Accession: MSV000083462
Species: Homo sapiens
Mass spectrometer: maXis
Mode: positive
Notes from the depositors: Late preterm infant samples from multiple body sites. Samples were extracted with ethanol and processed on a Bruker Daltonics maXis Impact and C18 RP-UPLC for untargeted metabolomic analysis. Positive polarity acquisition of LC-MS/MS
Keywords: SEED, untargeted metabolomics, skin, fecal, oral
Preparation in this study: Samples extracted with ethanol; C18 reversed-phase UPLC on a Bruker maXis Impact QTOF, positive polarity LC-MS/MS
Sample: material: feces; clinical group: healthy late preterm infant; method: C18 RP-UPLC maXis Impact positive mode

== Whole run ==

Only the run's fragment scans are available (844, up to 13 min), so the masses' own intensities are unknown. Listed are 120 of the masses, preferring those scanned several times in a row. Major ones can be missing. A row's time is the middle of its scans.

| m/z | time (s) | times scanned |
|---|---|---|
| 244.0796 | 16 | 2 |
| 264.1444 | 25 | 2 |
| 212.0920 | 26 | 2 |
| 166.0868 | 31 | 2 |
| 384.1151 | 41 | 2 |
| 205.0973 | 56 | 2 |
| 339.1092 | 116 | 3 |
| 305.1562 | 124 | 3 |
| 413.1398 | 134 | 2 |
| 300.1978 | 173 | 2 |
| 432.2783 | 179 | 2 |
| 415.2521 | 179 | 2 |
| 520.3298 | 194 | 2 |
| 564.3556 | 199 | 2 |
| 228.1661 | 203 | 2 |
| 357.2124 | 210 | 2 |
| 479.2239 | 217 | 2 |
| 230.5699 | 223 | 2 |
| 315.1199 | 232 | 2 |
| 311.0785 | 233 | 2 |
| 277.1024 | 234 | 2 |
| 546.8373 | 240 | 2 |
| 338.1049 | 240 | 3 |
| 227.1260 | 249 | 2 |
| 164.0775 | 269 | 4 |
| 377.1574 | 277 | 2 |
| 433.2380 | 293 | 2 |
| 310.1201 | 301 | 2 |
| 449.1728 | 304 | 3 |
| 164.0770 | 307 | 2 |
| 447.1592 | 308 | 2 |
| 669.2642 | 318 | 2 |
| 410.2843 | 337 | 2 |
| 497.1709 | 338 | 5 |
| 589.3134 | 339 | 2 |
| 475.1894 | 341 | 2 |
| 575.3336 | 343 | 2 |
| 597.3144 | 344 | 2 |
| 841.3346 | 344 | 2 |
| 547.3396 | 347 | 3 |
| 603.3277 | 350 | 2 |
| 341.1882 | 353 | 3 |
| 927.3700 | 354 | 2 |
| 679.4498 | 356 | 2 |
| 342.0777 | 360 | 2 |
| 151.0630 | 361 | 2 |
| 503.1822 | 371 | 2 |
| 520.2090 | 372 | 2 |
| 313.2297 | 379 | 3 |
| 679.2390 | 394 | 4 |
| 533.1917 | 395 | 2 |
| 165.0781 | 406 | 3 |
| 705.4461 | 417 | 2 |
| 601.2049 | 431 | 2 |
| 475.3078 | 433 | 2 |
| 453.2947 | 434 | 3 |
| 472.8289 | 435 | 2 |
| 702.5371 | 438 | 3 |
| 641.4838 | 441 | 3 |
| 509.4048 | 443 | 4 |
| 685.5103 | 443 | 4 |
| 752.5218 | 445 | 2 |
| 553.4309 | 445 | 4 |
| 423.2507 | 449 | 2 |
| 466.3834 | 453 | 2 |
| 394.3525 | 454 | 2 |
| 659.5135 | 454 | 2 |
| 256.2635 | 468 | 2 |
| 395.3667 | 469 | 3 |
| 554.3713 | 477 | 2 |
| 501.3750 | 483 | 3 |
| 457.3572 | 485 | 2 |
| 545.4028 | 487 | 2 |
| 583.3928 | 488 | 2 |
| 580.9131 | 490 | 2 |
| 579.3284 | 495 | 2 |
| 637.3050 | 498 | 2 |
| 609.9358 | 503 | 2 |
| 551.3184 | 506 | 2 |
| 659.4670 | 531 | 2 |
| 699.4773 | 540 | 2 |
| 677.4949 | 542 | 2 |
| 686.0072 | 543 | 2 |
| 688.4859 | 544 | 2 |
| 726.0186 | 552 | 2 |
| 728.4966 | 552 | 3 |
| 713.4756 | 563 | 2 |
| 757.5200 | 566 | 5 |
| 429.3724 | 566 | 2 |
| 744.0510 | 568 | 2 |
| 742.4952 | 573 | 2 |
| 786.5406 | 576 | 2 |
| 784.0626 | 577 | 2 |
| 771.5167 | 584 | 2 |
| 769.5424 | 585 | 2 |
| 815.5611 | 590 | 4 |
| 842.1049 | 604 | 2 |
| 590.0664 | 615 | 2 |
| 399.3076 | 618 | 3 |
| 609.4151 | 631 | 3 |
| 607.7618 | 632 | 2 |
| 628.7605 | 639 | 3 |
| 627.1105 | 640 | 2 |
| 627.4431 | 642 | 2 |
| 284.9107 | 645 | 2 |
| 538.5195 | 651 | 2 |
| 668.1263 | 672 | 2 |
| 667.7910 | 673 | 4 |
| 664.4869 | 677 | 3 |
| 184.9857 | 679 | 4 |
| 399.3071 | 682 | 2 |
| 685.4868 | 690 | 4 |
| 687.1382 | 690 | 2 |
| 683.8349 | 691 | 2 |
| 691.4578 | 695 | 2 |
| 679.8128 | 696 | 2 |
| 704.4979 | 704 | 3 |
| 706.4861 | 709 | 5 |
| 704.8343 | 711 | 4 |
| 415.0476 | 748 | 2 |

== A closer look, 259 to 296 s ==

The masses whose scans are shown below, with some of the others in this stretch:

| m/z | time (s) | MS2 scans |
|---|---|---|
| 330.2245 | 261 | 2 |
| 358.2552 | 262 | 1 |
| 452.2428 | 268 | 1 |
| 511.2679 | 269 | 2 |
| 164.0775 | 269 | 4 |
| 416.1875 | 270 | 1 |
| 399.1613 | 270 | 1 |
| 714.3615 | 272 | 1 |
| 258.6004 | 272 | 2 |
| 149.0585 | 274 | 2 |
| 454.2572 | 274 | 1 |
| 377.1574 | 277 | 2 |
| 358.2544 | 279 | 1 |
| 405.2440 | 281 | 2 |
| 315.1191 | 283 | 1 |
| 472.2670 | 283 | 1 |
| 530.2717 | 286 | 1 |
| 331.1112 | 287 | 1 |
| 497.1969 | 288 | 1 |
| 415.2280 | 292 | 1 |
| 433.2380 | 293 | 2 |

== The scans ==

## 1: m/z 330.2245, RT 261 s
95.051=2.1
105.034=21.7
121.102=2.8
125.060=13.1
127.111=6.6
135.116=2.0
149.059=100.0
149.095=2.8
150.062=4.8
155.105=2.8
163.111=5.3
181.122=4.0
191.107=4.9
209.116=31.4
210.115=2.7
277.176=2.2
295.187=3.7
Ion C17H32NO5+, likely [M+NH4]+ of C17H28O5; structure open. A better scan would help confirm this.
Peaks:
  105.034 = C7H5O+
  125.060 = C7H9O2+
  127.111 = C8H15O+
  149.059 = C9H9O2+
  163.111 = C11H15O+
  181.122 = C11H17O2+ (loss of C6H15NO3)

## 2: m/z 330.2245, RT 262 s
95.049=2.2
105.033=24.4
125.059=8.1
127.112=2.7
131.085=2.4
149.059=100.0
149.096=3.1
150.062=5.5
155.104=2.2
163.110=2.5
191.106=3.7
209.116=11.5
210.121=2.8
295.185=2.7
Ion C17H32NO5+, likely [M+NH4]+ of C17H28O5; structure open. A better scan would help confirm this.
Peaks:
  105.033 = C7H5O+
  125.059 = C7H9O2+
  149.059 = C9H9O2+

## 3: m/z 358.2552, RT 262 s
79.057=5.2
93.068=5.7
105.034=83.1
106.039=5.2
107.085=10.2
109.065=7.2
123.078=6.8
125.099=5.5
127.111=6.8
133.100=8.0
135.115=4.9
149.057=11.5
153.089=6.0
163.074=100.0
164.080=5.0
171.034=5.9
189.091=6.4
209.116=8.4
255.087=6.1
Best ion formula, uncertain: C19H36NO5+. A better scan would help confirm this.
Peaks:
  93.068 = C7H9+
  105.034 = C7H5O+
  107.085 = C8H11+
  109.065 = C7H9O+
  127.111 = C8H15O+
  133.100 = C10H13+
  135.115 = C10H15+
  153.089 = C9H13O2+
  163.074 = C10H11O2+
  189.091 = C12H13O2+

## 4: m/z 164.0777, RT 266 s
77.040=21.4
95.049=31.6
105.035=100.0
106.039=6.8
Composition C10H11O2+; not identified further. The selected precursor is its M+1 isotope peak.

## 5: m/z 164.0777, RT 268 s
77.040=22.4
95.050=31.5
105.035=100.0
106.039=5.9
Composition C10H11O2+; not identified further. The selected precursor is its M+1 isotope peak.

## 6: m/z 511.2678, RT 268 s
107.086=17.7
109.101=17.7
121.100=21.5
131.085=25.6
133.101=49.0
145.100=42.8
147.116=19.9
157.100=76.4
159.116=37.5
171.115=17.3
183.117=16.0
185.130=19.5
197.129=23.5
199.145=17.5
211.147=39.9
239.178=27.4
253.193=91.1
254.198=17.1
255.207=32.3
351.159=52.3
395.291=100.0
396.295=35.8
Ion C27H43O7S+, likely [M+H]+ of C27H42O7S; structure open. Likely class: Steroids and steroid derivatives.
Peaks:
  107.086 = C8H11+
  109.101 = C8H13+
  121.100 = C9H13+
  131.085 = C10H11+
  133.101 = C10H13+
  145.100 = C11H13+
  147.116 = C11H15+
  157.100 = C12H13+
  159.116 = C12H15+
  183.117 = C14H15+
  185.130 = C14H17+
  211.147 = C16H19+
  239.178 = C18H23+
  253.193 = C19H25+
  351.159 = C19H27O4S+ (loss of C8H16O3)

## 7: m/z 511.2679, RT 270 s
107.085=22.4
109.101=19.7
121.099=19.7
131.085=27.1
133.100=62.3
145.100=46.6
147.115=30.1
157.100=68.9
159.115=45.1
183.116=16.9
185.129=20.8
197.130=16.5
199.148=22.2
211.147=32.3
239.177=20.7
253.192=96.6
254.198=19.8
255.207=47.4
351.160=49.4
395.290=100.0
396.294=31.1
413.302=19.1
Ion C27H43O7S+, likely [M+H]+ of C27H42O7S; structure open. Likely class: Steroids and steroid derivatives.
Peaks:
  107.085 = C8H11+
  109.101 = C8H13+
  121.099 = C9H13+
  131.085 = C10H11+
  133.100 = C10H13+
  145.100 = C11H13+
  147.115 = C11H15+
  157.100 = C12H13+
  159.115 = C12H15+
  183.116 = C14H15+
  199.148 = C15H19+
  211.147 = C16H19+
  239.177 = C18H23+
  351.160 = C19H27O4S+ (loss of C8H16O3)
  413.302 = C27H41O3+ (loss of H2O4S)

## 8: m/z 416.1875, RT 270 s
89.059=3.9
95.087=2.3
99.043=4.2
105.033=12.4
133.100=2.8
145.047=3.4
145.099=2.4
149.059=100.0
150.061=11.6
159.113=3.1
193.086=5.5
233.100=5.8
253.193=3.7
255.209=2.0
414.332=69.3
Ion C19H30NO9+, likely [M+NH4]+ of C19H26O9; structure open.
Possible structures for C19H26O9 [M+NH4]+ (probability):
  0.21 O=C(CCC(=O)OCCOCCOC(=O)c1ccccc1)OCCOCCO (in silico)
  0.79 something else
Peaks:
  99.043 = C5H7O2+
  105.033 = C7H5O+
  149.059 = C9H9O2+
  193.086 = C11H13O3+
  233.100 = C10H17O6+ (loss of C9H13NO3)

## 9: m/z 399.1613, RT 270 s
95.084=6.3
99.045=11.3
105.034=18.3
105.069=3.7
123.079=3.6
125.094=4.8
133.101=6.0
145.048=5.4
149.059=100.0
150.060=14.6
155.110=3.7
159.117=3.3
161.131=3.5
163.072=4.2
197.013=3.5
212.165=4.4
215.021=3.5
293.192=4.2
Comes out with scan 8, and together they fit one molecule, C19H26O9, as [M+NH4]+ there and [M+H]+ here. So this ion is probably C19H27O9+.
Possible structures for C19H26O9 [M+H]+ (probability):
  0.20 O=C(O)CCC(=O)OCCOCCOCCOCCOC(=O)c1ccccc1 (in silico)
  0.80 something else
Peaks:
  95.084 = C7H11+
  99.045 = C5H7O2+
  105.034 = C7H5O+
  125.094 = C8H13O+
  133.101 = C10H13+
  149.059 = C9H9O2+

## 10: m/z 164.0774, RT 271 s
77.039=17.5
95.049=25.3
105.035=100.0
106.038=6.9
Composition C10H11O2+; not identified further. The selected precursor is its M+1 isotope peak.

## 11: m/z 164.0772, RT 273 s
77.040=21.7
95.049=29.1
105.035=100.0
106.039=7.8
Composition C10H11O2+; not identified further. The selected precursor is its M+1 isotope peak.

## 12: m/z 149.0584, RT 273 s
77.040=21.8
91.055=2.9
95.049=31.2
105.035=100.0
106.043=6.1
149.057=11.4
Composition C9H9O2+; not identified further. Much of the strong signal is not assigned to this ion.

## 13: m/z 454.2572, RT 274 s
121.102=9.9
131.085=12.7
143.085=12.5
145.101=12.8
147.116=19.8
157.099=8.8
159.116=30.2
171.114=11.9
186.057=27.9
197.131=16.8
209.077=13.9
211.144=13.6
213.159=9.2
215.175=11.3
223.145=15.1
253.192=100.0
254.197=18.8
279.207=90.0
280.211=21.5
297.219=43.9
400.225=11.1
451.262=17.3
Best ion formula, uncertain: C24H40NO5S+. A better scan would help confirm this.
Peaks:
  121.102 = C9H13+
  131.085 = C10H11+
  143.085 = C11H11+
  145.101 = C11H13+
  147.116 = C11H15+
  159.116 = C12H15+
  197.131 = C15H17+
  253.192 = C19H25+
  297.219 = C21H29O+

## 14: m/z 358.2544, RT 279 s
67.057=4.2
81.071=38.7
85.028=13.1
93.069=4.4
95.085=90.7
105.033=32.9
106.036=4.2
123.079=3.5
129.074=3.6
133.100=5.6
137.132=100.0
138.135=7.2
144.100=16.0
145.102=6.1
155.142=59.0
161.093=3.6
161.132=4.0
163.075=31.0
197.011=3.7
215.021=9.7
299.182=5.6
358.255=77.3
Ion C19H36NO5+, likely [M+H]+ of C19H35NO5; structure open.
Peaks:
  81.071 = C6H9+
  85.028 = C4H5O2+
  93.069 = C7H9+
  95.085 = C7H11+
  105.033 = C7H5O+
  133.100 = C10H13+
  137.132 = C10H17+
  144.100 = C7H14NO2+
  155.142 = C10H19O+
  161.132 = C12H17+
  163.075 = C10H11O2+
  299.182 = C16H27O5+ (loss of C3H9N)
  358.255 = C19H36NO5+ precursor

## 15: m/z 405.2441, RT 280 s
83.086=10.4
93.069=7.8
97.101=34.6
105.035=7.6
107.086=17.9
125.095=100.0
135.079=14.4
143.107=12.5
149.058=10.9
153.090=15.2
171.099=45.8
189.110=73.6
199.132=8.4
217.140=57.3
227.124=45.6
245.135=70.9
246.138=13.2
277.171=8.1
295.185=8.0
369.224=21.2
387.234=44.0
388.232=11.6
Best ion formula, uncertain: C20H37O8+.
Peaks:
  83.086 = C6H11+
  93.069 = C7H9+
  97.101 = C7H13+
  105.035 = C7H5O+
  107.086 = C8H11+
  125.095 = C8H13O+
  135.079 = C9H11O+
  143.107 = C8H15O2+
  149.058 = C9H9O2+
  153.090 = C9H13O2+
  189.110 = C9H17O4+
  199.132 = C11H19O3+
  369.224 = C20H33O6+ (loss of 2 H2O)
  387.234 = C20H35O7+ (loss of H2O)

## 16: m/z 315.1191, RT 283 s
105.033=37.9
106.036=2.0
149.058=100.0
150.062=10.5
[M+H]+ of C18H18O5, probably Diethylene glycol dibenzoate, O=C(OCCOCCOC(=O)c1ccccc1)c1ccccc1. A better scan would help confirm this.
Possible structures for C18H18O5 [M+H]+ (probability):
  0.84 Diethylene glycol dibenzoate, O=C(OCCOCCOC(=O)c1ccccc1)c1ccccc1
  0.16 something else
Peaks:
  105.033 = C7H5O+ benzoyl
  149.058 = C9H9O2+ (loss of C9H10O3)

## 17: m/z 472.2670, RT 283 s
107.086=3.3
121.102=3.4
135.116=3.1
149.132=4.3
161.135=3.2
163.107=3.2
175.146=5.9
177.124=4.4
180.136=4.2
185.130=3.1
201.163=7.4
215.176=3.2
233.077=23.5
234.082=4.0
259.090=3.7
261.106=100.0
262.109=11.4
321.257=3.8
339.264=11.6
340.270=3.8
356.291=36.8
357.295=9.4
Composition C24H42NO6S+; not identified further. A better scan would help confirm this. Much of the strong signal is not assigned to this ion.

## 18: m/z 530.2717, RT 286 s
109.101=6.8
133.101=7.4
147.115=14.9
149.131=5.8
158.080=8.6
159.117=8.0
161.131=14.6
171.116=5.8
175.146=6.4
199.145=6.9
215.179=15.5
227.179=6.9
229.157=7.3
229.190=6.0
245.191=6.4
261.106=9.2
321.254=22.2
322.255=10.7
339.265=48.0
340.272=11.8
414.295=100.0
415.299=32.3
[M+H]+ of C26H43NO8S; best candidate, uncertain: glycodeoxycholic acid 3-sulfate, CC(CCC(=O)NCC(=O)O)C1CCC2C3CCC4CC(OS(=O)(=O)O)CCC4(C)C3CC(O)C12C. Likely class: Steroids and steroid derivatives.
Possible structures for C26H43NO8S [M+H]+ (probability):
  0.54 glycodeoxycholic acid 3-sulfate, CC(CCC(=O)NCC(=O)O)C1CCC2C3CCC4CC(OS(=O)(=O)O)CCC4(C)C3CC(O)C12C
  0.09 CC(CCC(=O)NCC(=O)O)C1CCC2C3C(O)CC4CC(OS(=O)(=O)O)CCC4(C)C3CCC12C
  0.05 glycochenodeoxycholic acid 7-sulfate, CC(CCC(=O)NCC(=O)O)C1CCC2C3C(OS(=O)(=O)O)CC4CC(O)CCC4(C)C3CCC12C
  0.32 something else
Peaks:
  109.101 = C8H13+
  133.101 = C10H13+
  147.115 = C11H15+
  149.131 = C11H17+
  158.080 = C7H12NO3+
  159.117 = C12H15+
  161.131 = C12H17+
  171.116 = C13H15+
  175.146 = C13H19+
  215.179 = C16H23+
  227.179 = C17H23+
  229.157 = C16H21O+
  321.254 = C24H33+
  339.265 = C24H35O+

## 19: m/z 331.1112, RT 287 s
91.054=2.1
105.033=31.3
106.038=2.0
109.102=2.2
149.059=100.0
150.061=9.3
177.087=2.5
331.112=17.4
Ion C16H20NaO6+, likely [M+Na]+ of C16H20O6; structure open.
Possible structures for C16H20O6 [M+Na]+ (probability):
  0.09 2-[2-(2-prop-2-enoyloxyethoxy)ethoxy]ethyl benzoate, C=CC(=O)OCCOCCOCCOC(=O)c1ccccc1
  0.08 CCOC(=O)CC1(C2(c3ccccc3)OCCO2)OCCO1
  0.83 something else
Peaks:
  105.033 = C7H5O+
  331.112 = C16H20NaO6+ precursor

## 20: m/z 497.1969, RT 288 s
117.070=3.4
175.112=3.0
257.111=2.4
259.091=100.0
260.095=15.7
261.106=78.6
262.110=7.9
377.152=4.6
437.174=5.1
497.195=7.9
Best ion formula, uncertain: C22H34NaO11+. A better scan would help confirm this.
Peaks:
  259.091 = C13H16NaO4+
  437.174 = C20H30NaO9+ (loss of C2H4O2)
  497.195 = C22H34NaO11+ precursor

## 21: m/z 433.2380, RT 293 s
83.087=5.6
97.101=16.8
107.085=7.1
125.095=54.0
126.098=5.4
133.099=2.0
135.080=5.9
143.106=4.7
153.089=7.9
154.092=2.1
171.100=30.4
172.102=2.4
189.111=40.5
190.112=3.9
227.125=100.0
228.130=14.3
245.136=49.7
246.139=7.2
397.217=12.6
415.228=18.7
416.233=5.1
Best ion formula, uncertain: C21H37O9+.
Peaks:
  83.087 = C6H11+
  97.101 = C7H13+
  107.085 = C8H11+
  125.095 = C8H13O+
  135.080 = C9H11O+
  143.106 = C8H15O2+
  153.089 = C9H13O2+
  171.100 = C9H15O3+
  189.111 = C9H17O4+
  227.125 = C12H19O4+
  245.136 = C12H21O5+ (loss of C9H16O4)

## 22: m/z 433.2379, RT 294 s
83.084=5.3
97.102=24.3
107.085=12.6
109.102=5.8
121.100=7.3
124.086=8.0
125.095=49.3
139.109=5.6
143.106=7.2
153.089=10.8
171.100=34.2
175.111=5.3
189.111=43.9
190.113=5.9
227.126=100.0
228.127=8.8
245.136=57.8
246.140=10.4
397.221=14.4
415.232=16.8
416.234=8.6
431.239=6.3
Best ion formula, uncertain: C21H37O9+.
Peaks:
  83.084 = C6H11+
  97.102 = C7H13+
  107.085 = C8H11+
  109.102 = C8H13+
  121.100 = C9H13+
  125.095 = C8H13O+
  143.106 = C8H15O2+
  175.111 = C12H15O+
  189.111 = C9H17O4+
  227.126 = C12H19O4+
  245.136 = C12H21O5+ (loss of C9H16O4)
  397.221 = C21H33O7+ (loss of 2 H2O)
  415.232 = C21H35O8+ (loss of H2O)

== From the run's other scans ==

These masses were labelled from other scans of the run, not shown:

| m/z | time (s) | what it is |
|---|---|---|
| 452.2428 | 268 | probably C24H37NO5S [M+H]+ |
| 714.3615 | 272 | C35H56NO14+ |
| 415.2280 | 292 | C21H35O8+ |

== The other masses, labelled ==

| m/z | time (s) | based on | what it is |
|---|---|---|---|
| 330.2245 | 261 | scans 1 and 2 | probably C17H28O5 [M+NH4]+ |
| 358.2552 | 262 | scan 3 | tentatively C19H36NO5+ |
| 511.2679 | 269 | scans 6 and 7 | probably C27H42O7S [M+H]+ |
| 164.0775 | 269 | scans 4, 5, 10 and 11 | perhaps an isotope peak of C10H11O2+ |
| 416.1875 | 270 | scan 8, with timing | probably [M+NH4]+ of the molecule that gives 399.1613 (C19H26O9) |
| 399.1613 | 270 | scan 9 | probably C19H26O9 [M+H]+ |
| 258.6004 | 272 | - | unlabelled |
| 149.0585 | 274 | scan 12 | probably C9H9O2+ (the spectrum may be mixed) |
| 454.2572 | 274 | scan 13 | tentatively C24H40NO5S+ |
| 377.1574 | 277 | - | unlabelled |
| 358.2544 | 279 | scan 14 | probably C19H35NO5 [M+H]+ |
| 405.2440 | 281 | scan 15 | tentatively C20H37O8+ |
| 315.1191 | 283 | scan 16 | likely Diethylene glycol dibenzoate, C18H18O5 [M+H]+, usually a lab contaminant |
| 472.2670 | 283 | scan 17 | probably C24H42NO6S+ (the spectrum may be mixed) |
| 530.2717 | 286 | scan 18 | tentatively glycodeoxycholic acid 3-sulfate, C26H43NO8S [M+H]+ |
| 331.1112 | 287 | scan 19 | probably C16H20O6 [M+Na]+ |
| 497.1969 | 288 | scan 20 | tentatively C22H34NaO11+ |
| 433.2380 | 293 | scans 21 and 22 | tentatively C21H37O9+ |

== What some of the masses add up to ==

- At 270 s, 2 masses probably come from one molecule, C19H26O9: 399.1613 [M+H]+ and 416.1875 [M+NH4]+.